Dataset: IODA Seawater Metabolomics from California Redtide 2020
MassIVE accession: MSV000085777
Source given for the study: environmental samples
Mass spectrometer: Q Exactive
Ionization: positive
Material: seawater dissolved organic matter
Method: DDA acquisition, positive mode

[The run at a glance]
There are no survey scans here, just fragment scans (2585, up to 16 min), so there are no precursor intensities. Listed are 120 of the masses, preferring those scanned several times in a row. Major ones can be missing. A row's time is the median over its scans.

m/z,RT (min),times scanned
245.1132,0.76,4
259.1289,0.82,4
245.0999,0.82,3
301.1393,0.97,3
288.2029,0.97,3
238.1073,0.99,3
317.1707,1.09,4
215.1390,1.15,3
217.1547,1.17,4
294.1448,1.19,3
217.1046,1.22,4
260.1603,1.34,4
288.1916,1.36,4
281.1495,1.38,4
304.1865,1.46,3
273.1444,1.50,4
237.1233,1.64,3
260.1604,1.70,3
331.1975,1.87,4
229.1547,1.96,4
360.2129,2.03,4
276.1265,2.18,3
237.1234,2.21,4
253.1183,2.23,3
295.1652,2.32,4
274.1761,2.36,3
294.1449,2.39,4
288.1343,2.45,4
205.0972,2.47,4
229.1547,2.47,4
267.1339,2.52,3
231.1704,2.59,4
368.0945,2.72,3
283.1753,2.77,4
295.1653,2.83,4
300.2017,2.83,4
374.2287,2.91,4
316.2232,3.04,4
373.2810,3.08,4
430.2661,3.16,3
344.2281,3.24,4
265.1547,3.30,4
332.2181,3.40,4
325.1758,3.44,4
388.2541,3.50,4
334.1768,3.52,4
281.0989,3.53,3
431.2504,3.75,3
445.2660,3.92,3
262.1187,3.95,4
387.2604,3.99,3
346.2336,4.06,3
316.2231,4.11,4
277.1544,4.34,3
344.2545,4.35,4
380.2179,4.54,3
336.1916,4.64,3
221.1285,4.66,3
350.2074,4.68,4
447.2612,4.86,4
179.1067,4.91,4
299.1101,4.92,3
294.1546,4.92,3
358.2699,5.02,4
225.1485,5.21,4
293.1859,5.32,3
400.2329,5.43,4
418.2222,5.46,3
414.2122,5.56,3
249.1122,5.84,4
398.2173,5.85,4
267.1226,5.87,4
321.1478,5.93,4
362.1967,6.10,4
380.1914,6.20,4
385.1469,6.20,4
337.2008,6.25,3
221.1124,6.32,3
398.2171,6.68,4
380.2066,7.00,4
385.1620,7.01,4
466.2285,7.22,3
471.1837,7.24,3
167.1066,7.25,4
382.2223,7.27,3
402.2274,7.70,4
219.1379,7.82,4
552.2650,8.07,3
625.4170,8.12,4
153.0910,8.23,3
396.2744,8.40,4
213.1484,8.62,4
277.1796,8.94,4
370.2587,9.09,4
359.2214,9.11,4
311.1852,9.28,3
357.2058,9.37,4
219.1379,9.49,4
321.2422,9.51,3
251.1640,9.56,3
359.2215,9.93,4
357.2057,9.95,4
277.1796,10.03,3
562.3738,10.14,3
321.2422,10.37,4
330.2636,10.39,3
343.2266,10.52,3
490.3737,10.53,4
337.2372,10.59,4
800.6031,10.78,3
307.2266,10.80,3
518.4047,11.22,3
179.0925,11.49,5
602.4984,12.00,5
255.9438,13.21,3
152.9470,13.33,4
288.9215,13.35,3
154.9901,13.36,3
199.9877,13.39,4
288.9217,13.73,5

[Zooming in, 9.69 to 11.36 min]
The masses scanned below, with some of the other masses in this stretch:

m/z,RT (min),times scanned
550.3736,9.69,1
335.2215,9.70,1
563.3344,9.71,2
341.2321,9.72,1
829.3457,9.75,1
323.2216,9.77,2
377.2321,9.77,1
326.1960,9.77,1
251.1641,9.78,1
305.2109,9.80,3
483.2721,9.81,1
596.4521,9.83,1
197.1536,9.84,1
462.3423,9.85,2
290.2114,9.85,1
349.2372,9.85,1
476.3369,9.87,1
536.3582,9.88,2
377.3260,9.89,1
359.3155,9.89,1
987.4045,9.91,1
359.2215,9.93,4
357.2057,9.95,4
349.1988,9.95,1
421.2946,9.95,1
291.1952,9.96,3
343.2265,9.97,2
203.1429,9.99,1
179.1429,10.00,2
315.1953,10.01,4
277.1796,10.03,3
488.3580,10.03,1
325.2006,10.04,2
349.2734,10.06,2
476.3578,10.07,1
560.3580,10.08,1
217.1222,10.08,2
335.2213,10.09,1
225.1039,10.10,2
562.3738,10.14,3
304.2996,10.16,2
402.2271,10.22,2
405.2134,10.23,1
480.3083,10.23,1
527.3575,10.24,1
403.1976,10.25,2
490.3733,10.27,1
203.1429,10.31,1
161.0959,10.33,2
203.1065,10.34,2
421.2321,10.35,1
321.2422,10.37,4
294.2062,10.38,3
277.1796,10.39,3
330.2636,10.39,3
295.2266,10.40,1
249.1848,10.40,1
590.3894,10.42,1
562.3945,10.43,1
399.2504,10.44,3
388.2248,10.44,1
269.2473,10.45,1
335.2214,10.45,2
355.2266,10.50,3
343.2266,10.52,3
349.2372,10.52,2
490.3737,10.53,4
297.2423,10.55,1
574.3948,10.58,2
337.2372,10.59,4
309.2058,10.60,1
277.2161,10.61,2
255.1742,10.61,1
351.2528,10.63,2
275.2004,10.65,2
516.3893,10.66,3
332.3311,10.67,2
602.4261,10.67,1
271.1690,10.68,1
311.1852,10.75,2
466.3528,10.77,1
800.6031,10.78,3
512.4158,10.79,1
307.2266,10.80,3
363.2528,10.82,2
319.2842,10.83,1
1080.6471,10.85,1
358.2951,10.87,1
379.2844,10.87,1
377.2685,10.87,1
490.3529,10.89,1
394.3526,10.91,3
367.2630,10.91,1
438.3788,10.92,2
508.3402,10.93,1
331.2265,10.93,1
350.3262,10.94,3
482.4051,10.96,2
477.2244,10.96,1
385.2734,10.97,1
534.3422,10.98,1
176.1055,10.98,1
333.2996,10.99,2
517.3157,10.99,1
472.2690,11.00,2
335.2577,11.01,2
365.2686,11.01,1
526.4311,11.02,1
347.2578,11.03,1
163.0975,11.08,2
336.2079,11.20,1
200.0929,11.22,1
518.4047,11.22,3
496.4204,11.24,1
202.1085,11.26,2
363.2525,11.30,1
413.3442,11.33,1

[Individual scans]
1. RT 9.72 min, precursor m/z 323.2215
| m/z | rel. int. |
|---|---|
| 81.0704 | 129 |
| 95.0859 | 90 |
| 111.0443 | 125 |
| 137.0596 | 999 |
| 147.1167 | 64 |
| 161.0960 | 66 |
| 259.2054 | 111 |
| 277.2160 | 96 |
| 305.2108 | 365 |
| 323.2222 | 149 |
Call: Composition C19H31O4+; not identified further. Confidence 0.99.
Assigned peaks:
  m/z 323.2222 precursor
  m/z 305.2108 C19H29O3+ (H2O lost)
  m/z 277.2160 C18H29O2+ (CH2O2 lost)
  m/z 259.2054 C18H27O+ (CH2O2 + H2O lost)
  m/z 161.0960 C11H13O+
  m/z 147.1167 C11H15+
  m/z 137.0596 C8H9O2+
  m/z 111.0443 C6H7O2+
  m/z 95.0859 C7H11+
  m/z 81.0704 C6H9+

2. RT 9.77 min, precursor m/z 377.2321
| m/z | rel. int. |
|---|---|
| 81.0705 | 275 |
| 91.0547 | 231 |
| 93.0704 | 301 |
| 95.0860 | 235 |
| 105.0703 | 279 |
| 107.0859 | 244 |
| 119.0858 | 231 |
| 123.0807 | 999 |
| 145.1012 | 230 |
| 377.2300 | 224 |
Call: Composition C22H33O5+; not identified further. Confidence 1.00.
Assigned peaks:
  m/z 377.2300 precursor
  m/z 123.0807 C8H11O+
  m/z 119.0858 C9H11+
  m/z 107.0859 C8H11+
  m/z 105.0703 C8H9+
  m/z 95.0860 C7H11+
  m/z 93.0704 C7H9+
  m/z 91.0547 C7H7+
  m/z 81.0705 C6H9+

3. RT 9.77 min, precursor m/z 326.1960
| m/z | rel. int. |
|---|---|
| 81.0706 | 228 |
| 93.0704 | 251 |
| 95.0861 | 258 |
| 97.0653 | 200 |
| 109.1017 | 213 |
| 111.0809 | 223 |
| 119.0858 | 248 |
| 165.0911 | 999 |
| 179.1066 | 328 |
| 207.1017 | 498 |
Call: Composition C17H28NO5+; not identified further. Confidence 0.96.
Assigned peaks:
  m/z 207.1017 C12H15O3+
  m/z 179.1066 C11H15O2+
  m/z 165.0911 C10H13O2+
  m/z 119.0858 C9H11+
  m/z 111.0809 C7H11O+
  m/z 109.1017 C8H13+
  m/z 97.0653 C6H9O+
  m/z 95.0861 C7H11+
  m/z 93.0704 C7H9+
  m/z 81.0706 C6H9+

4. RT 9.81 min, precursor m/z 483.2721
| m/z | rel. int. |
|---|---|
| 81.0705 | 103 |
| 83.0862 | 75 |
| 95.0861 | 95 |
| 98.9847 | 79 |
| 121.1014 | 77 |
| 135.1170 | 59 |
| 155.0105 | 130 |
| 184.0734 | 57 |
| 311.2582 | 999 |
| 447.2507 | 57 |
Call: C22H44O9P+; most likely C22H43O9P as [M+H]+. No structure assigned. Confidence 0.97. Class: Glycerophospholipids.
Assigned peaks:
  m/z 447.2507 C22H40O7P+ (2 H2O lost)
  m/z 311.2582 C19H35O3+
  m/z 155.0105 C3H8O5P+
  m/z 135.1170 C10H15+
  m/z 98.9847 H4O4P+
  m/z 95.0861 C7H11+
  m/z 83.0862 C6H11+
  m/z 81.0705 C6H9+

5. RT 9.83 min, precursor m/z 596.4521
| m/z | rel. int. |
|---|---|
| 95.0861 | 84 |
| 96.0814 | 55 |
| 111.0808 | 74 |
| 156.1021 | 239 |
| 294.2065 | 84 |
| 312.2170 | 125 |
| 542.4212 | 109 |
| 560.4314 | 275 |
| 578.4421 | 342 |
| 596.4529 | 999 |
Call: Composition C34H62NO7+; not identified further. Confidence 0.99.
Assigned peaks:
  m/z 596.4529 precursor
  m/z 578.4421 C34H60NO6+ (H2O lost)
  m/z 560.4314 C34H58NO5+ (2 H2O lost)
  m/z 542.4212 C34H56NO4+ (3 H2O lost)
  m/z 312.2170 C17H30NO4+
  m/z 294.2065 C17H28NO3+
  m/z 156.1021 C8H14NO2+
  m/z 111.0808 C7H11O+
  m/z 96.0814 C6H10N+
  m/z 95.0861 C7H11+

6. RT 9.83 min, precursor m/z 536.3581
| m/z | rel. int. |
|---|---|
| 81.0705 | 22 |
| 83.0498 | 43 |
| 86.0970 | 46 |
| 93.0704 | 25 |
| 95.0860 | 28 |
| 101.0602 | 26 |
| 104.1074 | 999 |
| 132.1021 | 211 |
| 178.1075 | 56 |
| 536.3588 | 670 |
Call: Composition C30H50NO7+; not identified further. Confidence 0.99.
Assigned peaks:
  m/z 536.3588 precursor
  m/z 178.1075 C7H16NO4+
  m/z 132.1021 C6H14NO2+
  m/z 104.1074 C5H14NO+
  m/z 86.0970 C5H12N+
  m/z 83.0498 C5H7O+

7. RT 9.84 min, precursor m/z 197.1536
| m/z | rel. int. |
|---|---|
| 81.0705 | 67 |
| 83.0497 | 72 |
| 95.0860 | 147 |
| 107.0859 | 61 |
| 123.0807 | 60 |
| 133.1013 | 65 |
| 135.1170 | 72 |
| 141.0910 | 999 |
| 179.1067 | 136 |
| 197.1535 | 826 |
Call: Composition C12H21O2+; not identified further. Confidence 1.00.
Assigned peaks:
  m/z 197.1535 precursor
  m/z 141.0910 C8H13O2+ (C4H8 lost)
  m/z 135.1170 C10H15+ (C2H6O2 lost)
  m/z 123.0807 C8H11O+ (C4H10O lost)
  m/z 107.0859 C8H11+ (C4H10O2 lost)
  m/z 95.0860 C7H11+
  m/z 83.0497 C5H7O+
  m/z 81.0705 C6H9+

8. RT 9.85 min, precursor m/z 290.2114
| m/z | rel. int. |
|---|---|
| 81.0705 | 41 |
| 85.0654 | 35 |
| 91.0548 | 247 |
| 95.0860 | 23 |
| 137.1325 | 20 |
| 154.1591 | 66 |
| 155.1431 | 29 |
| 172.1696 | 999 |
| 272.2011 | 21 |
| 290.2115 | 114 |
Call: C18H28NO2+; most likely C18H27NO2 as [M+H]+. No structure assigned. Confidence 0.97. Class: Benzene and substituted derivatives.
Assigned peaks:
  m/z 290.2115 precursor
  m/z 172.1696 C10H22NO+
  m/z 154.1591 C10H20N+
  m/z 91.0548 C7H7+
  m/z 81.0705 C6H9+

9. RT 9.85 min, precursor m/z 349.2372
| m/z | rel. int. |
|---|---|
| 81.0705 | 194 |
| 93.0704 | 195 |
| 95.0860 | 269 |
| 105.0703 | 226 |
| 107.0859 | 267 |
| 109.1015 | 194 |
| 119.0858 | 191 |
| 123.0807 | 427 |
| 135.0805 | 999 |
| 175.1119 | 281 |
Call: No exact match. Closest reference: 8-[3-oxo-2-[(E)-pent-2-enyl]cyclopenten-1-yl]octanoic acid, CCC=CCC1=C(CCCCCCCC(=O)O)CCC1=O ([M+H]+ 293.2111), shifted by +56.0262 (+C3H4O). Ion C21H33O4+, neutral C21H32O4. The link is tentative.
Assigned peaks:
  m/z 175.1119 C12H15O+
  m/z 135.0805 C9H11O+
  m/z 123.0807 C8H11O+
  m/z 119.0858 C9H11+
  m/z 109.1015 C8H13+
  m/z 107.0859 C8H11+
  m/z 105.0703 C8H9+
  m/z 95.0860 C7H11+
  m/z 93.0704 C7H9+
  m/z 81.0705 C6H9+

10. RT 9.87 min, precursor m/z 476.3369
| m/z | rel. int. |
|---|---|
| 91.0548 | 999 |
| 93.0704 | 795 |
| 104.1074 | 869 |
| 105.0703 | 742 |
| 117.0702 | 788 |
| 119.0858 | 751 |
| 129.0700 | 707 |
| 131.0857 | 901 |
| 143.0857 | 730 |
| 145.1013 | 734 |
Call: Composition C28H46NO5+; not identified further. Confidence 0.99.
Assigned peaks:
  m/z 143.0857 C11H11+
  m/z 129.0700 C10H9+
  m/z 119.0858 C9H11+
  m/z 117.0702 C9H9+
  m/z 105.0703 C8H9+
  m/z 104.1074 C5H14NO+
  m/z 93.0704 C7H9+
  m/z 91.0548 C7H7+

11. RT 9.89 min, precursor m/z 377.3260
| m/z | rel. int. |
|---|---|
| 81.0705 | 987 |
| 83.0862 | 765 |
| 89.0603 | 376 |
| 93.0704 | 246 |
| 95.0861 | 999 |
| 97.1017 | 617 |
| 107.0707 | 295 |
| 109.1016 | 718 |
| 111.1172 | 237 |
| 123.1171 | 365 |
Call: C21H45O5+; most likely C21H44O5 as [M+H]+. No structure assigned. Confidence 0.82.
Assigned peaks:
  m/z 123.1171 C9H15+
  m/z 111.1172 C8H15+
  m/z 109.1016 C8H13+
  m/z 107.0707 C4H11O3+
  m/z 97.1017 C7H13+
  m/z 95.0861 C7H11+
  m/z 93.0704 C7H9+
  m/z 83.0862 C6H11+
  m/z 81.0705 C6H9+

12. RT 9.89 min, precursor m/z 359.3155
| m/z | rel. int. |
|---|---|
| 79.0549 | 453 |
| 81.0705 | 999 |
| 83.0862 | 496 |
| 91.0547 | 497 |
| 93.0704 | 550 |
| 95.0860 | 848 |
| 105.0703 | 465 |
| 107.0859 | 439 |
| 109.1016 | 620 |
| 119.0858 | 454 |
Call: Comes out with scan 11, and together they fit one molecule, C21H44O5, as [M+H]+ there and [M+H-H2O]+ here. The ion is then C21H43O4+.
Assigned peaks:
  m/z 119.0858 C9H11+
  m/z 109.1016 C8H13+
  m/z 107.0859 C8H11+
  m/z 105.0703 C8H9+
  m/z 95.0860 C7H11+
  m/z 93.0704 C7H9+
  m/z 91.0547 C7H7+
  m/z 83.0862 C6H11+
  m/z 81.0705 C6H9+
  m/z 79.0549 C6H7+

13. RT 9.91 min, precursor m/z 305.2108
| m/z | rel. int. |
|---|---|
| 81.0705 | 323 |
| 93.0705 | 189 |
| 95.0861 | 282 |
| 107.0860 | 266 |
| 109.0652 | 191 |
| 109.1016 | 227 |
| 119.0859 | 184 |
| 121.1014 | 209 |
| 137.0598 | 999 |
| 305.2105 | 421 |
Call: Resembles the [M+H-H2O]+ spectrum of FA 18:4;O (m/z 275.2006); the precursor differs by +CH2O. That gives C19H29O3+. The formula is firmer than the structure.
Assigned peaks:
  m/z 305.2105 precursor
  m/z 137.0598 C8H9O2+
  m/z 119.0859 C9H11+
  m/z 109.1016 C8H13+
  m/z 109.0652 C7H9O+
  m/z 107.0860 C8H11+
  m/z 95.0861 C7H11+
  m/z 93.0705 C7H9+
  m/z 81.0705 C6H9+

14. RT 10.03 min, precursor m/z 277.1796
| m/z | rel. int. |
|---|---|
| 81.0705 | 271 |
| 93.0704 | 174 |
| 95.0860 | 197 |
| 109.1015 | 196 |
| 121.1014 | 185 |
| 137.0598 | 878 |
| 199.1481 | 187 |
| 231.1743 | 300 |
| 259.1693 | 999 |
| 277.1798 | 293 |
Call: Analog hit: Valerenic acid | CC(=CC1CCC(C)C2CCC(C)=C12)C(=O)O | [M+H]+ | delta +42.0106 | +C2H2O. Likely C17H24O3, observed as [M+H]+. The link is tentative.
Assigned peaks:
  m/z 277.1798 precursor
  m/z 259.1693 C17H23O2+ (H2O lost)
  m/z 231.1743 C16H23O+ (CH2O2 lost)
  m/z 199.1481 C15H19+ (C2H6O3 lost)
  m/z 137.0598 C8H9O2+
  m/z 109.1015 C8H13+
  m/z 95.0860 C7H11+
  m/z 93.0704 C7H9+
  m/z 81.0705 C6H9+

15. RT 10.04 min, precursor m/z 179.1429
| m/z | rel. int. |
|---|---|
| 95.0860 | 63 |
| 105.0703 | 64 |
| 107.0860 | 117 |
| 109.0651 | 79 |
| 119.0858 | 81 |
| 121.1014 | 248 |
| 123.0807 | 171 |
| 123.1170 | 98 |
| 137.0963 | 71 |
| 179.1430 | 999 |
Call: C12H19O+; most likely C12H18O as [M+H]+. No structure assigned. Confidence 0.78.
Assigned peaks:
  m/z 179.1430 precursor
  m/z 137.0963 C9H13O+ (C3H6 lost)
  m/z 123.1170 C9H15+ (C3H4O lost)
  m/z 123.0807 C8H11O+ (C4H8 lost)
  m/z 119.0858 C9H11+ (C3H8O lost)
  m/z 109.0651 C7H9O+ (C5H10 lost)
  m/z 107.0860 C8H11+ (C4H8O lost)
  m/z 105.0703 C8H9+ (C4H10O lost)
  m/z 95.0860 C7H11+ (C5H8O lost)

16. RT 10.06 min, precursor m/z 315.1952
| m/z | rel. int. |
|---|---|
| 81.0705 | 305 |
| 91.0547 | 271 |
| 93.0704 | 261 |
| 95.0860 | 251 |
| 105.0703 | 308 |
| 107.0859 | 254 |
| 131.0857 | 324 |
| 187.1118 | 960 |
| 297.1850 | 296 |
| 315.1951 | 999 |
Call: Composition C20H27O3+; not identified further. Confidence 0.99.
Assigned peaks:
  m/z 315.1951 precursor
  m/z 297.1850 C20H25O2+ (H2O lost)
  m/z 187.1118 C13H15O+
  m/z 107.0859 C8H11+
  m/z 105.0703 C8H9+
  m/z 95.0860 C7H11+
  m/z 93.0704 C7H9+
  m/z 91.0547 C7H7+
  m/z 81.0705 C6H9+

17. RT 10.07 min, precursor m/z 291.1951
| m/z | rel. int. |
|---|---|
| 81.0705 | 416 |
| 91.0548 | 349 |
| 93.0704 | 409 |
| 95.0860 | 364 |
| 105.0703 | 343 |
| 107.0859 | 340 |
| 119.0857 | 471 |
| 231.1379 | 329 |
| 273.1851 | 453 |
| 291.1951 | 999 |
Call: Composition C18H27O3+; not identified further. Confidence 1.00.
Assigned peaks:
  m/z 291.1951 precursor
  m/z 273.1851 C18H25O2+ (H2O lost)
  m/z 231.1379 C15H19O2+ (C3H8O lost)
  m/z 119.0857 C9H11+
  m/z 107.0859 C8H11+
  m/z 105.0703 C8H9+
  m/z 95.0860 C7H11+
  m/z 93.0704 C7H9+
  m/z 91.0548 C7H7+
  m/z 81.0705 C6H9+

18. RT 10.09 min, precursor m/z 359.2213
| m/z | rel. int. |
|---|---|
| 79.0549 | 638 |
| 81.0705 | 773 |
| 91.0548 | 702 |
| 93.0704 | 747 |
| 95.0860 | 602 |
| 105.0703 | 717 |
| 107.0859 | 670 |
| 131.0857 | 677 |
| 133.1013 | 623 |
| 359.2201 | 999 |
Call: C22H31O4+; most likely C22H30O4 as [M+H]+. No structure assigned. Confidence 0.96.
Possible structures for C22H30O4 [M+H]+ (probability):
  Canrenoic acid, CC12CCC(=O)C=C1C=CC1C2CCC2(C)C1CCC2(O)CCC(=O)O: 0.24
  13-epi-13-J4-NeuroP, CCC1C(=O)C=CC1C=CC(O)CC=CCC=CCC=CCCC(=O)O: 0.04
  not listed: 0.72
Assigned peaks:
  m/z 359.2201 precursor
  m/z 107.0859 C8H11+
  m/z 105.0703 C8H9+
  m/z 95.0860 C7H11+
  m/z 93.0704 C7H9+
  m/z 91.0548 C7H7+
  m/z 81.0705 C6H9+
  m/z 79.0549 C6H7+

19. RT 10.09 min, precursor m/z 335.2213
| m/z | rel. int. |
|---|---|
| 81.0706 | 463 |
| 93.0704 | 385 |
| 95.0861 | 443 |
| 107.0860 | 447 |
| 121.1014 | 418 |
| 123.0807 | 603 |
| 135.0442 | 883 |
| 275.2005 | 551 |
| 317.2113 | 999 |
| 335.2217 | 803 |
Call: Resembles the [M+H-2H2O]+ spectrum of FA 18:2;O3 (m/z 293.2111); the precursor differs by +C2H2O. Ion formula C20H31O4+. The link is tentative.
Assigned peaks:
  m/z 335.2217 precursor
  m/z 317.2113 C20H29O3+ (H2O lost)
  m/z 275.2005 C18H27O2+ (C2H4O2 lost)
  m/z 123.0807 C8H11O+
  m/z 107.0860 C8H11+
  m/z 95.0861 C7H11+
  m/z 93.0704 C7H9+
  m/z 81.0706 C6H9+

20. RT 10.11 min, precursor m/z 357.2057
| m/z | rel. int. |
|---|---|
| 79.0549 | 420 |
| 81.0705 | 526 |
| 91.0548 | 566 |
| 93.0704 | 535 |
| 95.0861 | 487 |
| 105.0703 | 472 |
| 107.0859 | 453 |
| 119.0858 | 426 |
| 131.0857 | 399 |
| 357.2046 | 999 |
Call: Composition C22H29O4+; not identified further. Confidence 1.00.
Assigned peaks:
  m/z 357.2046 precursor
  m/z 119.0858 C9H11+
  m/z 107.0859 C8H11+
  m/z 105.0703 C8H9+
  m/z 95.0861 C7H11+
  m/z 93.0704 C7H9+
  m/z 91.0548 C7H7+
  m/z 81.0705 C6H9+
  m/z 79.0549 C6H7+

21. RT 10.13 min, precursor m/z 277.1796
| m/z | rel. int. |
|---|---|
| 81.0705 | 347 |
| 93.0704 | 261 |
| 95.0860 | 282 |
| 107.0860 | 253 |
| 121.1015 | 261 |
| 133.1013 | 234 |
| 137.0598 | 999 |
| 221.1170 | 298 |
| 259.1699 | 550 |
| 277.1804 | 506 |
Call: Composition C17H25O3+; not identified further. Confidence 1.00.
Assigned peaks:
  m/z 277.1804 precursor
  m/z 259.1699 C17H23O2+ (H2O lost)
  m/z 221.1170 C13H17O3+ (C4H8 lost)
  m/z 137.0598 C8H9O2+
  m/z 107.0860 C8H11+
  m/z 95.0860 C7H11+
  m/z 93.0704 C7H9+
  m/z 81.0705 C6H9+

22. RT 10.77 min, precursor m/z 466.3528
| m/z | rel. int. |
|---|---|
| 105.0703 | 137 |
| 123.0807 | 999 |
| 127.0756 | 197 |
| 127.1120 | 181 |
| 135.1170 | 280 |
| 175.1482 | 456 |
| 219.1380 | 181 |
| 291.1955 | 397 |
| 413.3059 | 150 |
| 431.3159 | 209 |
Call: Tentative composition C27H48NO5+. Confidence 0.88.
Assigned peaks:
  m/z 431.3159 C27H43O4+ (H2O + NH3 lost)
  m/z 413.3059 C27H41O3+ (2 H2O + NH3 lost)
  m/z 291.1955 C18H27O3+
  m/z 219.1380 C14H19O2+
  m/z 175.1482 C13H19+
  m/z 135.1170 C10H15+
  m/z 127.1120 C8H15O+
  m/z 127.0756 C7H11O2+
  m/z 123.0807 C8H11O+
  m/z 105.0703 C8H9+

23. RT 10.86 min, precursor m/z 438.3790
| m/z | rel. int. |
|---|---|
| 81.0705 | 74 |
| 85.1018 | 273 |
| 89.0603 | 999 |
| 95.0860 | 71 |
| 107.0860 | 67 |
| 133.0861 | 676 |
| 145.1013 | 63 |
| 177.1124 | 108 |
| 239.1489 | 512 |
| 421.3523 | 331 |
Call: C23H52NO6+; most likely C23H48O6 as [M+NH4]+. No structure assigned. Confidence 0.95. Class: Organooxygen compounds.
Assigned peaks:
  m/z 421.3523 C23H49O6+ (NH3 lost)
  m/z 239.1489 C10H23O6+
  m/z 107.0860 C8H11+
  m/z 95.0860 C7H11+
  m/z 85.1018 C6H13+
  m/z 81.0705 C6H9+

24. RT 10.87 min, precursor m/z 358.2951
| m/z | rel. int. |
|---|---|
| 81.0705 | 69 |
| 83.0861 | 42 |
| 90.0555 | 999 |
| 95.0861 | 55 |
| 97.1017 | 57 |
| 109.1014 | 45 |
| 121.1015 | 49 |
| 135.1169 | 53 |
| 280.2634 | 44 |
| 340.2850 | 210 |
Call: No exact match. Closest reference: 2-(3-hydroxyheptadecanamido)acetic acid, CCCCCCCCCCCCCCC(O)CC(=O)NCC(=O)O ([M+H]+ 344.2795), shifted by +14.0157 (+CH2). Formula C20H39NO4, [M+H]+. Probably one more CH2 (methylated form or homolog); the site is not known. The formula is firmer than the structure.
Assigned peaks:
  m/z 340.2850 C20H38NO3+ (H2O lost)
  m/z 280.2634 C18H34NO+ (C2H6O3 lost)
  m/z 135.1169 C10H15+
  m/z 109.1014 C8H13+
  m/z 97.1017 C7H13+
  m/z 95.0861 C7H11+
  m/z 90.0555 C3H8NO2+
  m/z 83.0861 C6H11+
  m/z 81.0705 C6H9+

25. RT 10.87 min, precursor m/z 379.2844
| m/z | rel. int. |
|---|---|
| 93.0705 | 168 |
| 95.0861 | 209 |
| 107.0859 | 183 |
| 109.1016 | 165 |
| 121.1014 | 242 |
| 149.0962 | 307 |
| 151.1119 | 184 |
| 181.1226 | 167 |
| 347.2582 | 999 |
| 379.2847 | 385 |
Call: Composition C23H39O4+; not identified further. Confidence 0.99.
Assigned peaks:
  m/z 379.2847 precursor
  m/z 347.2582 C22H35O3+ (CH4O lost)
  m/z 181.1226 C11H17O2+
  m/z 151.1119 C10H15O+
  m/z 149.0962 C10H13O+
  m/z 109.1016 C8H13+
  m/z 107.0859 C8H11+
  m/z 95.0861 C7H11+
  m/z 93.0705 C7H9+

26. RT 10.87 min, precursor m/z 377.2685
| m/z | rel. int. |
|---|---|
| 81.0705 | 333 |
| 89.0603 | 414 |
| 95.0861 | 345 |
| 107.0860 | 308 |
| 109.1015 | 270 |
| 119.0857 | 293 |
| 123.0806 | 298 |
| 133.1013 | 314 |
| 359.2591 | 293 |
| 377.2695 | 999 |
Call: Composition C23H37O4+; not identified further. Confidence 0.98.
Assigned peaks:
  m/z 377.2695 precursor
  m/z 359.2591 C23H35O3+ (H2O lost)
  m/z 123.0806 C8H11O+
  m/z 119.0857 C9H11+
  m/z 109.1015 C8H13+
  m/z 107.0860 C8H11+
  m/z 95.0861 C7H11+
  m/z 81.0705 C6H9+

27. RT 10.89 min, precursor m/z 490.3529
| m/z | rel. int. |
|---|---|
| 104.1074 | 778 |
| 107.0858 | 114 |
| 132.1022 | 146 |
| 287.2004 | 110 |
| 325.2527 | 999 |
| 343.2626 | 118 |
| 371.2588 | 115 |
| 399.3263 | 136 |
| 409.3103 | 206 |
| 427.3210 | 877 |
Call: Composition C29H48NO5+; not identified further. Confidence 0.93.
Assigned peaks:
  m/z 427.3210 C28H43O3+ (CH5NO2 lost)
  m/z 409.3103 C28H41O2+
  m/z 399.3263 C27H43O2+ (C2H5NO3 lost)
  m/z 371.2588 C24H35O3+
  m/z 343.2626 C23H35O2+
  m/z 325.2527 C23H33O+
  m/z 287.2004 C19H27O2+
  m/z 132.1022 C6H14NO2+
  m/z 107.0858 C8H11+
  m/z 104.1074 C5H14NO+

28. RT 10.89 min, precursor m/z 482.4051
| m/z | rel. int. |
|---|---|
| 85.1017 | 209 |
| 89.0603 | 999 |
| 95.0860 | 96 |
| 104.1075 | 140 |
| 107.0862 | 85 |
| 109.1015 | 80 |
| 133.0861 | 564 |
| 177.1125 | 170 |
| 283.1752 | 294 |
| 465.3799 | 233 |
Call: C25H56NO7+; most likely C25H52O7 as [M+NH4]+. No structure assigned. Confidence 0.92.
Assigned peaks:
  m/z 465.3799 C25H53O7+ (NH3 lost)
  m/z 283.1752 C12H27O7+
  m/z 109.1015 C8H13+
  m/z 107.0862 C8H11+
  m/z 95.0860 C7H11+
  m/z 85.1017 C6H13+

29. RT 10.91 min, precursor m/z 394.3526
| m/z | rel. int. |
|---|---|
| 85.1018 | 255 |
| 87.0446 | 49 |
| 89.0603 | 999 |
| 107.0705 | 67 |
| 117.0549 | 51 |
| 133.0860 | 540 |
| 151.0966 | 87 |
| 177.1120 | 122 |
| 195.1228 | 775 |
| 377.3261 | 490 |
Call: C21H48NO5+; most likely C21H44O5 as [M+NH4]+. No structure assigned. Confidence 0.93. Class: Organooxygen compounds.
Possible structures for C21H44O5 [M+NH4]+ (probability):
  2-[2-[2-(2-tridecoxyethoxy)ethoxy]ethoxy]ethanol, CCCCCCCCCCCCCOCCOCCOCCOCCO: 0.13
  2-[2-[2-(2-tridecan-7-yloxyethoxy)ethoxy]ethoxy]ethanol, CCCCCCC(CCCCCC)OCCOCCOCCOCCO: 0.06
  CCCCCCCCCCCC(C)OCCOCCOCCOCCO (in silico): 0.04
  not listed: 0.77
Assigned peaks:
  m/z 377.3261 C21H45O5+ (NH3 lost)
  m/z 195.1228 C8H19O5+
  m/z 151.0966 C6H15O4+
  m/z 117.0549 C5H9O3+
  m/z 107.0705 C4H11O3+
  m/z 87.0446 C4H7O2+
  m/z 85.1018 C6H13+

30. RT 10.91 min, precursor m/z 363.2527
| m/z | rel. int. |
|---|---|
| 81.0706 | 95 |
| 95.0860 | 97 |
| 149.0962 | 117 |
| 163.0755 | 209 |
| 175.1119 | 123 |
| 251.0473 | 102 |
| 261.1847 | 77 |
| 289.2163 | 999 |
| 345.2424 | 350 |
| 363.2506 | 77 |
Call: Composition C22H35O4+; not identified further. Confidence 0.99.
Assigned peaks:
  m/z 363.2506 precursor
  m/z 345.2424 C22H33O3+ (H2O lost)
  m/z 289.2163 C19H29O2+ (C3H6O2 lost)
  m/z 261.1847 C17H25O2+
  m/z 175.1119 C12H15O+
  m/z 163.0755 C10H11O2+
  m/z 149.0962 C10H13O+
  m/z 95.0860 C7H11+
  m/z 81.0706 C6H9+

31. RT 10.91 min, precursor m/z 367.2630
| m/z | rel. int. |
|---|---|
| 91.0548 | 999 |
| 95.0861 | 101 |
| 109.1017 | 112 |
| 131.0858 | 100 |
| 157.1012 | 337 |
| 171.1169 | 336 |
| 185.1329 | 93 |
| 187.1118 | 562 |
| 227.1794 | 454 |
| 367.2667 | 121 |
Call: Tentative composition C25H35O2+. Confidence 0.84.
Assigned peaks:
  m/z 367.2667 precursor
  m/z 227.1794 C17H23+
  m/z 187.1118 C13H15O+
  m/z 185.1329 C14H17+
  m/z 171.1169 C13H15+
  m/z 157.1012 C12H13+
  m/z 109.1017 C8H13+
  m/z 95.0861 C7H11+
  m/z 91.0548 C7H7+

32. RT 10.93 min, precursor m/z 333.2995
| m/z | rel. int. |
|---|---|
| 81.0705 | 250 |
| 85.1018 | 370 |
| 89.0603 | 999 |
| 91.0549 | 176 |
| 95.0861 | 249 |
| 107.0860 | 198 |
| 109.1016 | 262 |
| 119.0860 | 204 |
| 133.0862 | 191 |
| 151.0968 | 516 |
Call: C19H41O4+; most likely C19H40O4 as [M+H]+. No structure assigned. Confidence 0.91. Class: Organooxygen compounds.
Possible structures for C19H40O4 [M+H]+ (probability):
  2-[2-(2-tridecoxyethoxy)ethoxy]ethanol, CCCCCCCCCCCCCOCCOCCOCCO: 0.51
  not listed: 0.49
Assigned peaks:
  m/z 151.0968 C6H15O4+
  m/z 119.0860 C9H11+
  m/z 109.1016 C8H13+
  m/z 107.0860 C8H11+
  m/z 95.0861 C7H11+
  m/z 91.0549 C7H7+
  m/z 85.1018 C6H13+
  m/z 81.0705 C6H9+

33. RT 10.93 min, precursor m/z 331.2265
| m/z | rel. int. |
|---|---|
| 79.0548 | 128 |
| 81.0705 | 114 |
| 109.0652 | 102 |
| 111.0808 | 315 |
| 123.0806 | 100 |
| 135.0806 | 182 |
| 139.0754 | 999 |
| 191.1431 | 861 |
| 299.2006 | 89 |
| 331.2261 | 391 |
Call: Composition C21H31O3+; not identified further. Confidence 1.00.
Assigned peaks:
  m/z 331.2261 precursor
  m/z 299.2006 C20H27O2+ (CH4O lost)
  m/z 191.1431 C13H19O+
  m/z 139.0754 C8H11O2+
  m/z 135.0806 C9H11O+
  m/z 123.0806 C8H11O+
  m/z 111.0808 C7H11O+
  m/z 109.0652 C7H9O+
  m/z 81.0705 C6H9+
  m/z 79.0548 C6H7+

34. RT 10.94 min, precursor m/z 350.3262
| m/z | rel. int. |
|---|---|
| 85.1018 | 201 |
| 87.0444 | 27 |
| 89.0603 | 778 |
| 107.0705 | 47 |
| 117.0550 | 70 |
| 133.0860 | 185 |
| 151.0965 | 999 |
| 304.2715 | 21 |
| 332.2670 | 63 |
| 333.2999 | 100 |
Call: Elutes with scan 32, and the two masses fit one molecule, C19H40O4, as [M+H]+ there and [M+NH4]+ here. Tentatively 2-[2-(2-tridecoxyethoxy)ethoxy]ethanol, CCCCCCCCCCCCCOCCOCCOCCO or a related isomer (C19H40O4, [M+NH4]+). Confidence 0.56. Class: Organooxygen compounds.
Assigned peaks:
  m/z 333.2999 C19H41O4+ (NH3 lost)
  m/z 151.0965 C6H15O4+
  m/z 117.0550 C5H9O3+
  m/z 107.0705 C4H11O3+
  m/z 85.1018 C6H13+

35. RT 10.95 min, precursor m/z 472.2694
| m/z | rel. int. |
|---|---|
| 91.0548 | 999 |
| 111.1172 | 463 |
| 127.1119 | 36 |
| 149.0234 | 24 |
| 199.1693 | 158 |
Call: Composition C27H38NO6+; not identified further. Confidence 1.00. Class: Benzene and substituted derivatives.
Assigned peaks:
  m/z 199.1693 C12H23O2+
  m/z 111.1172 C8H15+
  m/z 91.0548 C7H7+

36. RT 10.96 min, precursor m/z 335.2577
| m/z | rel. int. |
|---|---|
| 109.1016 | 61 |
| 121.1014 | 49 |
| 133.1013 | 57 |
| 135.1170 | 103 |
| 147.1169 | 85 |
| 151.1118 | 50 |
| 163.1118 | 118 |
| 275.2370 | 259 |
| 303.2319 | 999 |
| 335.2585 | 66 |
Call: C21H35O3+; most likely C21H34O3 as [M+H]+. No structure assigned. Confidence 0.90.
Assigned peaks:
  m/z 335.2585 precursor
  m/z 303.2319 C20H31O2+ (CH4O lost)
  m/z 275.2370 C19H31O+ (C2H4O2 lost)
  m/z 163.1118 C11H15O+
  m/z 151.1118 C10H15O+
  m/z 147.1169 C11H15+
  m/z 135.1170 C10H15+
  m/z 109.1016 C8H13+

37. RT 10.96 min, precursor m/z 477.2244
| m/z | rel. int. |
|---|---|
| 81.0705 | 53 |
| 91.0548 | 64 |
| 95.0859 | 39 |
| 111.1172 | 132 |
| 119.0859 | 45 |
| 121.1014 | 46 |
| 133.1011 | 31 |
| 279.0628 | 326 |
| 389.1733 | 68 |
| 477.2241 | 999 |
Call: C27H34NaO6+; most likely C27H34O6 as [M+Na]+. No structure assigned. This ion alone may not settle the call. Confidence 0.92.
Assigned peaks:
  m/z 477.2241 precursor
  m/z 389.1733 C23H26NaO4+ (C4H8O2 lost)
  m/z 279.0628 C15H12NaO4+
  m/z 119.0859 C9H11+
  m/z 111.1172 C8H15+
  m/z 95.0859 C7H11+
  m/z 91.0548 C7H7+
  m/z 81.0705 C6H9+

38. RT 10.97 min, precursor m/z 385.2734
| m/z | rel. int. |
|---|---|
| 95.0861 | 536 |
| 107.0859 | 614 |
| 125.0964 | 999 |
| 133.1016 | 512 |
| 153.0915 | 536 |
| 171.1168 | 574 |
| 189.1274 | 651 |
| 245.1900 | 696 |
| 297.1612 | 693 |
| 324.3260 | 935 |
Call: Composition C25H37O3+; not identified further. Confidence 0.98.
Assigned peaks:
  m/z 245.1900 C17H25O+
  m/z 189.1274 C13H17O+
  m/z 171.1168 C13H15+
  m/z 153.0915 C9H13O2+
  m/z 125.0964 C8H13O+
  m/z 107.0859 C8H11+
  m/z 95.0861 C7H11+

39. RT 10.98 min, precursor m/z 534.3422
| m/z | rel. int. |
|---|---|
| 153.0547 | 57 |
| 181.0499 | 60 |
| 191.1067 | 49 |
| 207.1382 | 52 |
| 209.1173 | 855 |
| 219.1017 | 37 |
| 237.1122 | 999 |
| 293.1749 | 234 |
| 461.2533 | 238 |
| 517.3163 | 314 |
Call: C30H48NO7+; most likely C30H44O7 as [M+NH4]+. No structure assigned. Confidence 0.93.
Assigned peaks:
  m/z 517.3163 C30H45O7+ (NH3 lost)
  m/z 461.2533 C26H37O7+ (C4H11N lost)
  m/z 293.1749 C17H25O4+
  m/z 237.1122 C13H17O4+
  m/z 209.1173 C12H17O3+
  m/z 207.1382 C13H19O2+
  m/z 191.1067 C12H15O2+
  m/z 181.0499 C9H9O4+
  m/z 153.0547 C8H9O3+

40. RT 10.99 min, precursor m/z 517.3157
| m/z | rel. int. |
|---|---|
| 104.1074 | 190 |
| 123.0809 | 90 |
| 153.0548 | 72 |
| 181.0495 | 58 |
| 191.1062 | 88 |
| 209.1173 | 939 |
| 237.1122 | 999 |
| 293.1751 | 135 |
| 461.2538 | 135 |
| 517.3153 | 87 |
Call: Appears at about the same time as scan 39, and together they fit one molecule, C30H44O7, as [M+NH4]+ there and [M+H]+ here. The ion is then C30H45O7+.
Assigned peaks:
  m/z 517.3153 precursor
  m/z 461.2538 C26H37O7+ (C4H8 lost)
  m/z 293.1751 C17H25O4+
  m/z 237.1122 C13H17O4+
  m/z 209.1173 C12H17O3+
  m/z 191.1062 C12H15O2+
  m/z 181.0495 C9H9O4+
  m/z 153.0548 C8H9O3+
  m/z 123.0809 C8H11O+

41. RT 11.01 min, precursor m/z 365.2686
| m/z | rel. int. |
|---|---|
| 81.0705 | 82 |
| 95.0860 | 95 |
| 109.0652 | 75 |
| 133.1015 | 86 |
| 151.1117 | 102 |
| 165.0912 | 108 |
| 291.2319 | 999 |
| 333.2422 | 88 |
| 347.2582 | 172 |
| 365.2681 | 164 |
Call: Composition C22H37O4+; not identified further. Confidence 0.99.
Assigned peaks:
  m/z 365.2681 precursor
  m/z 347.2582 C22H35O3+ (H2O lost)
  m/z 333.2422 C21H33O3+ (CH4O lost)
  m/z 291.2319 C19H31O2+ (C3H6O2 lost)
  m/z 165.0912 C10H13O2+
  m/z 151.1117 C10H15O+
  m/z 109.0652 C7H9O+
  m/z 95.0860 C7H11+
  m/z 81.0705 C6H9+

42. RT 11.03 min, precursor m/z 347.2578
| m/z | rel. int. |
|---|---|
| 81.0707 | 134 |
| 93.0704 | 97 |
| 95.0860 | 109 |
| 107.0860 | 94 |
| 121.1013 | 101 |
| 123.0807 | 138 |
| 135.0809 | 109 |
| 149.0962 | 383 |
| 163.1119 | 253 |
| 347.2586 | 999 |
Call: Composition C22H35O3+; not identified further. Confidence 1.00.
Assigned peaks:
  m/z 347.2586 precursor
  m/z 163.1119 C11H15O+
  m/z 149.0962 C10H13O+
  m/z 135.0809 C9H11O+
  m/z 123.0807 C8H11O+
  m/z 107.0860 C8H11+
  m/z 95.0860 C7H11+
  m/z 93.0704 C7H9+
  m/z 81.0707 C6H9+

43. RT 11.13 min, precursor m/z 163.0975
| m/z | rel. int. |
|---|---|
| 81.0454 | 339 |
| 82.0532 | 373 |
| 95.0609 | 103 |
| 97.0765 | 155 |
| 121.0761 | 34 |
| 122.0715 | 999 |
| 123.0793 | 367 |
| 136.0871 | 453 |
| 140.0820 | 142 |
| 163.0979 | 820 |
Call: Composition C8H11N4+; not identified further. Confidence 1.00.
Assigned peaks:
  m/z 163.0979 precursor
  m/z 136.0871 C7H10N3+ (HCN lost)
  m/z 123.0793 C6H9N3+•
  m/z 122.0715 C6H8N3+ (C2H3N lost)
  m/z 97.0765 C5H9N2+ (C3H2N2 lost)
  m/z 95.0609 C5H7N2+ (C3H4N2 lost)
  m/z 81.0454 C4H5N2+ (C4H6N2 lost)

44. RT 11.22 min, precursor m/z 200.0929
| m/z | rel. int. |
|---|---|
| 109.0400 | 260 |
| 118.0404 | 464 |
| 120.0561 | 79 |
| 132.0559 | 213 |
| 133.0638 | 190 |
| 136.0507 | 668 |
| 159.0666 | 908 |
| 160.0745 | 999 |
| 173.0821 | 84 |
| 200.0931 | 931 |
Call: Composition C10H10N5+; not identified further. Confidence 0.93.
Assigned peaks:
  m/z 200.0931 precursor
  m/z 173.0821 C9H9N4+ (HCN lost)
  m/z 160.0745 C8H8N4+•
  m/z 159.0666 C8H7N4+ (C2H3N lost)
  m/z 133.0638 C7H7N3+•
  m/z 132.0559 C7H6N3+ (C3H4N2 lost)
  m/z 120.0561 C6H6N3+ (C4H4N2 lost)
  m/z 118.0404 C6H4N3+ (C4H6N2 lost)

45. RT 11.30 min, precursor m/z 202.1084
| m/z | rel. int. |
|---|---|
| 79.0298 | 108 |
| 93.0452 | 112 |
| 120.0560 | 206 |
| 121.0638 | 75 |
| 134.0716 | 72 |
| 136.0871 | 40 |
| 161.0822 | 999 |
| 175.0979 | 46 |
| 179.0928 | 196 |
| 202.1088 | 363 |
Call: Composition C10H12N5+; not identified further. Confidence 0.99.
Assigned peaks:
  m/z 202.1088 precursor
  m/z 175.0979 C9H11N4+ (HCN lost)
  m/z 161.0822 C8H9N4+ (C2H3N lost)
  m/z 136.0871 C7H10N3+ (C3H2N2 lost)
  m/z 134.0716 C7H8N3+ (C3H4N2 lost)
  m/z 120.0560 C6H6N3+ (C4H6N2 lost)
  m/z 93.0452 C5H5N2+
  m/z 79.0298 C4H3N2+

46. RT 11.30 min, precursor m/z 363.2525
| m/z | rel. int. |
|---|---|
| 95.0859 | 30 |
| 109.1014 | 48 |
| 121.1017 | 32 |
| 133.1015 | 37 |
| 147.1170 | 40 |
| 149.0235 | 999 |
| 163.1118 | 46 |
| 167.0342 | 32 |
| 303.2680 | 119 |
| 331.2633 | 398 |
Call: Composition C22H35O4+; not identified further. Confidence 1.00. Class: Benzene and substituted derivatives.
Assigned peaks:
  m/z 163.1118 C11H15O+
  m/z 149.0235 C8H5O3+
  m/z 147.1170 C11H15+
  m/z 109.1014 C8H13+

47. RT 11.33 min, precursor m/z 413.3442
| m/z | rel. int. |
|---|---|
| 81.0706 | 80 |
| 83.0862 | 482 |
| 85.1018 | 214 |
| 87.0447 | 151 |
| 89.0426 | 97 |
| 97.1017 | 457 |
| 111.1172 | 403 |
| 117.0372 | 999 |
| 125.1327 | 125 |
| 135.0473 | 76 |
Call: C25H49O2S+; most likely C25H48O2S as [M+H]+. No structure assigned. Confidence 0.93.
Possible structures for C25H48O2S [M+H]+ (probability):
  CSCCCC(=O)OCC=C(C)CCCC(C)CCCC(C)CCCC(C)C (in silico): 0.16
  not listed: 0.84
Assigned peaks:
  m/z 135.0473 C5H11O2S+
  m/z 125.1327 C9H17+
  m/z 117.0372 C5H9OS+
  m/z 111.1172 C8H15+
  m/z 97.1017 C7H13+
  m/z 89.0426 C4H9S+
  m/z 87.0447 C4H7O2+
  m/z 85.1018 C6H13+
  m/z 83.0862 C6H11+
  m/z 81.0706 C6H9+

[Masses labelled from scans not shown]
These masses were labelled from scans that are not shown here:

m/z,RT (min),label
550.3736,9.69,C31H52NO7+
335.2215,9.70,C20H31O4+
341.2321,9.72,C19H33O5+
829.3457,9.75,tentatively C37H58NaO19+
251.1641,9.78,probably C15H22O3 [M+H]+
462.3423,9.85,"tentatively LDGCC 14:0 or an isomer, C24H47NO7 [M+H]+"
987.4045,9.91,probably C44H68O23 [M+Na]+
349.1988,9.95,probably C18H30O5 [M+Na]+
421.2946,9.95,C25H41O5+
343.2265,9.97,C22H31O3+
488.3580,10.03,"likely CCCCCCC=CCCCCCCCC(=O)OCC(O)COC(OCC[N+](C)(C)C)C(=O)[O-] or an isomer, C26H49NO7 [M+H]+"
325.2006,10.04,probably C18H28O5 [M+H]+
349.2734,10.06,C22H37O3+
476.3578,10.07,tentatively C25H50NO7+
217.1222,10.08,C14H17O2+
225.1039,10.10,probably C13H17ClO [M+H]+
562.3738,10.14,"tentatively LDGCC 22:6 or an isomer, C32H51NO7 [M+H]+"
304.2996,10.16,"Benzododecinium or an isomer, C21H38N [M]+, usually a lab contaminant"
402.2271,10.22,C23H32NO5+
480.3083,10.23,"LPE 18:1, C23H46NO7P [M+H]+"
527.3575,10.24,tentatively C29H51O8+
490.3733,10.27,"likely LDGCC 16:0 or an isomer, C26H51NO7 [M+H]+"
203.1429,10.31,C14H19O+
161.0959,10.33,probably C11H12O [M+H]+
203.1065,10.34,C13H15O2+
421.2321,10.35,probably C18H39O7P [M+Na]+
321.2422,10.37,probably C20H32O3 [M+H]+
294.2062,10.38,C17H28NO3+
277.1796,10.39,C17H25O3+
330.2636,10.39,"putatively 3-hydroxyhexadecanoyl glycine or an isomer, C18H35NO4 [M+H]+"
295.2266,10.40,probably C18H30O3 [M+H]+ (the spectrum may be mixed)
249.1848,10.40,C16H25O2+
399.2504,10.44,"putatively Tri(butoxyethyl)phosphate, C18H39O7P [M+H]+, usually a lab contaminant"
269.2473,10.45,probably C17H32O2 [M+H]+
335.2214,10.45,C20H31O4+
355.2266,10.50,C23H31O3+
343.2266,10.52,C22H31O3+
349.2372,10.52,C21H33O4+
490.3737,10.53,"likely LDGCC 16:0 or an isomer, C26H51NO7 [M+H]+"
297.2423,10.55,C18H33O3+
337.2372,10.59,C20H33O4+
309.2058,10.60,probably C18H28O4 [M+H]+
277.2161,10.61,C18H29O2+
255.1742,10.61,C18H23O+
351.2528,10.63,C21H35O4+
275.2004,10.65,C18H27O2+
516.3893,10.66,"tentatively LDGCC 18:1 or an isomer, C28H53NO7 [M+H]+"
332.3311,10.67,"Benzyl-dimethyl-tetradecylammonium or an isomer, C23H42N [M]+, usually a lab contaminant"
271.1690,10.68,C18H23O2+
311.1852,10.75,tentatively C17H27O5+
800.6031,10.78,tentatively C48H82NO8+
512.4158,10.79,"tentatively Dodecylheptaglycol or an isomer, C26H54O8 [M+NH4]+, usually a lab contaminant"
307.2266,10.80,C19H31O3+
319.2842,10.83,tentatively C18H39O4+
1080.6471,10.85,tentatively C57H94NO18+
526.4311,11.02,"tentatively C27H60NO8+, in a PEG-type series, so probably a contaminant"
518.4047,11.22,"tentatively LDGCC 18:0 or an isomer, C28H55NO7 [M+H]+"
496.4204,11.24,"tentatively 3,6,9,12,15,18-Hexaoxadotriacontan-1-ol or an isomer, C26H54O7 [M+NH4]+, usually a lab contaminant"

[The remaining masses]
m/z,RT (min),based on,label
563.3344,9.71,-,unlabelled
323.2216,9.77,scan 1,C19H31O4+
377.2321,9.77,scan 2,C22H33O5+
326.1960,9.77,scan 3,C17H28NO5+
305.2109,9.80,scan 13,C19H29O3+
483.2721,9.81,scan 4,probably C22H43O9P [M+H]+
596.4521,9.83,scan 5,C34H62NO7+
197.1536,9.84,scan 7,C12H21O2+
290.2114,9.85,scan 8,probably C18H27NO2 [M+H]+
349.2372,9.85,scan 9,probably C21H32O4 [M+H]+
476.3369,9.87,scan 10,C28H46NO5+
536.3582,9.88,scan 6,C30H50NO7+
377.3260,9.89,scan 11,probably C21H44O5 [M+H]+
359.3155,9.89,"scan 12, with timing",probably [M+H-H2O]+ of the molecule that gives 377.3260 (C21H44O5)
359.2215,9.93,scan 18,probably C22H30O4 [M+H]+
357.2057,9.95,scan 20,C22H29O4+
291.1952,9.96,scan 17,C18H27O3+
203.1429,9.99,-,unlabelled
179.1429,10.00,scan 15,probably C12H18O [M+H]+
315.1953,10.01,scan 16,C20H27O3+
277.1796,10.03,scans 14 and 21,probably C17H24O3 [M+H]+
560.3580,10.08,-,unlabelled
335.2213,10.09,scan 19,C20H31O4+
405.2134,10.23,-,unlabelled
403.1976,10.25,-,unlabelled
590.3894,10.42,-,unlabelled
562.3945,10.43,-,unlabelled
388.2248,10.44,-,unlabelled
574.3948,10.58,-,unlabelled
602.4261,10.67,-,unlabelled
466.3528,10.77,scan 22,tentatively C27H48NO5+
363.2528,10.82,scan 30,C22H35O4+
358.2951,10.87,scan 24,probably C20H39NO4 [M+H]+
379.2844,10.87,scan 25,C23H39O4+
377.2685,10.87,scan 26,C23H37O4+
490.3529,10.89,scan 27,C29H48NO5+
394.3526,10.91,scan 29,"probably C21H44O5 [M+NH4]+, in a PEG-type series, so probably a contaminant"
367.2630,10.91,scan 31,tentatively C25H35O2+
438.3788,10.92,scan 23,"probably C23H48O6 [M+NH4]+, in a PEG-type series, so probably a contaminant"
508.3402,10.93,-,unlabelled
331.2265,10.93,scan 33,C21H31O3+
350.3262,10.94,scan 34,"tentatively 2-[2-(2-tridecoxyethoxy)ethoxy]ethanol or an isomer, C19H40O4 [M+NH4]+, usually a lab contaminant"
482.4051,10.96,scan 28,"probably C25H52O7 [M+NH4]+, in a PEG-type series, so probably a contaminant"
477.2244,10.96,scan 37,probably C27H34O6 [M+Na]+
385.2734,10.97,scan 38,C25H37O3+
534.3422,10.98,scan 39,probably C30H44O7 [M+NH4]+
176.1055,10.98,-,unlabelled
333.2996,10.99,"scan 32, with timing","probably [M+H]+ of the molecule that gives 350.3262 (tentatively 2-[2-(2-tridecoxyethoxy)ethoxy]ethanol or an isomer), usually a lab contaminant"
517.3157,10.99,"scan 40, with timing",probably [M+H]+ of the molecule that gives 534.3422 (C30H44O7)
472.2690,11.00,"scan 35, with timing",probably [M+NH4]+ of the molecule that gives 477.2244 (C27H34O6)
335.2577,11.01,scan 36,probably C21H34O3 [M+H]+
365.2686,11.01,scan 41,C22H37O4+
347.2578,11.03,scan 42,C22H35O3+
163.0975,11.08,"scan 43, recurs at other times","C8H11N4+ (perhaps background, or a peak's tail)"
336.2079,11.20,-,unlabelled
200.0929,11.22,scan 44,C10H10N5+
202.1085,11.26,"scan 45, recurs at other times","C10H12N5+ (perhaps background, or a peak's tail)"
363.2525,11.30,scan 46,C22H35O4+
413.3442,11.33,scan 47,probably C25H48O2S [M+H]+

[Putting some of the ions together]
- At 9.89 min, 2 masses probably come from one molecule, C21H44O5: 377.3260 [M+H]+ and 359.3155 [M+H-H2O]+.
- At 10.94 min, 2 masses probably come from one molecule, tentatively 2-[2-(2-tridecoxyethoxy)ethoxy]ethanol or an isomer (C19H40O4), usually a lab contaminant: 350.3262 [M+NH4]+ and 333.2996 [M+H]+.
- At 10.96 min, 2 masses probably come from one molecule, C27H34O6: 477.2244 [M+Na]+ and 472.2690 [M+NH4]+.
- At 10.98 min, 2 masses probably come from one molecule, C30H44O7: 534.3422 [M+NH4]+ and 517.3157 [M+H]+.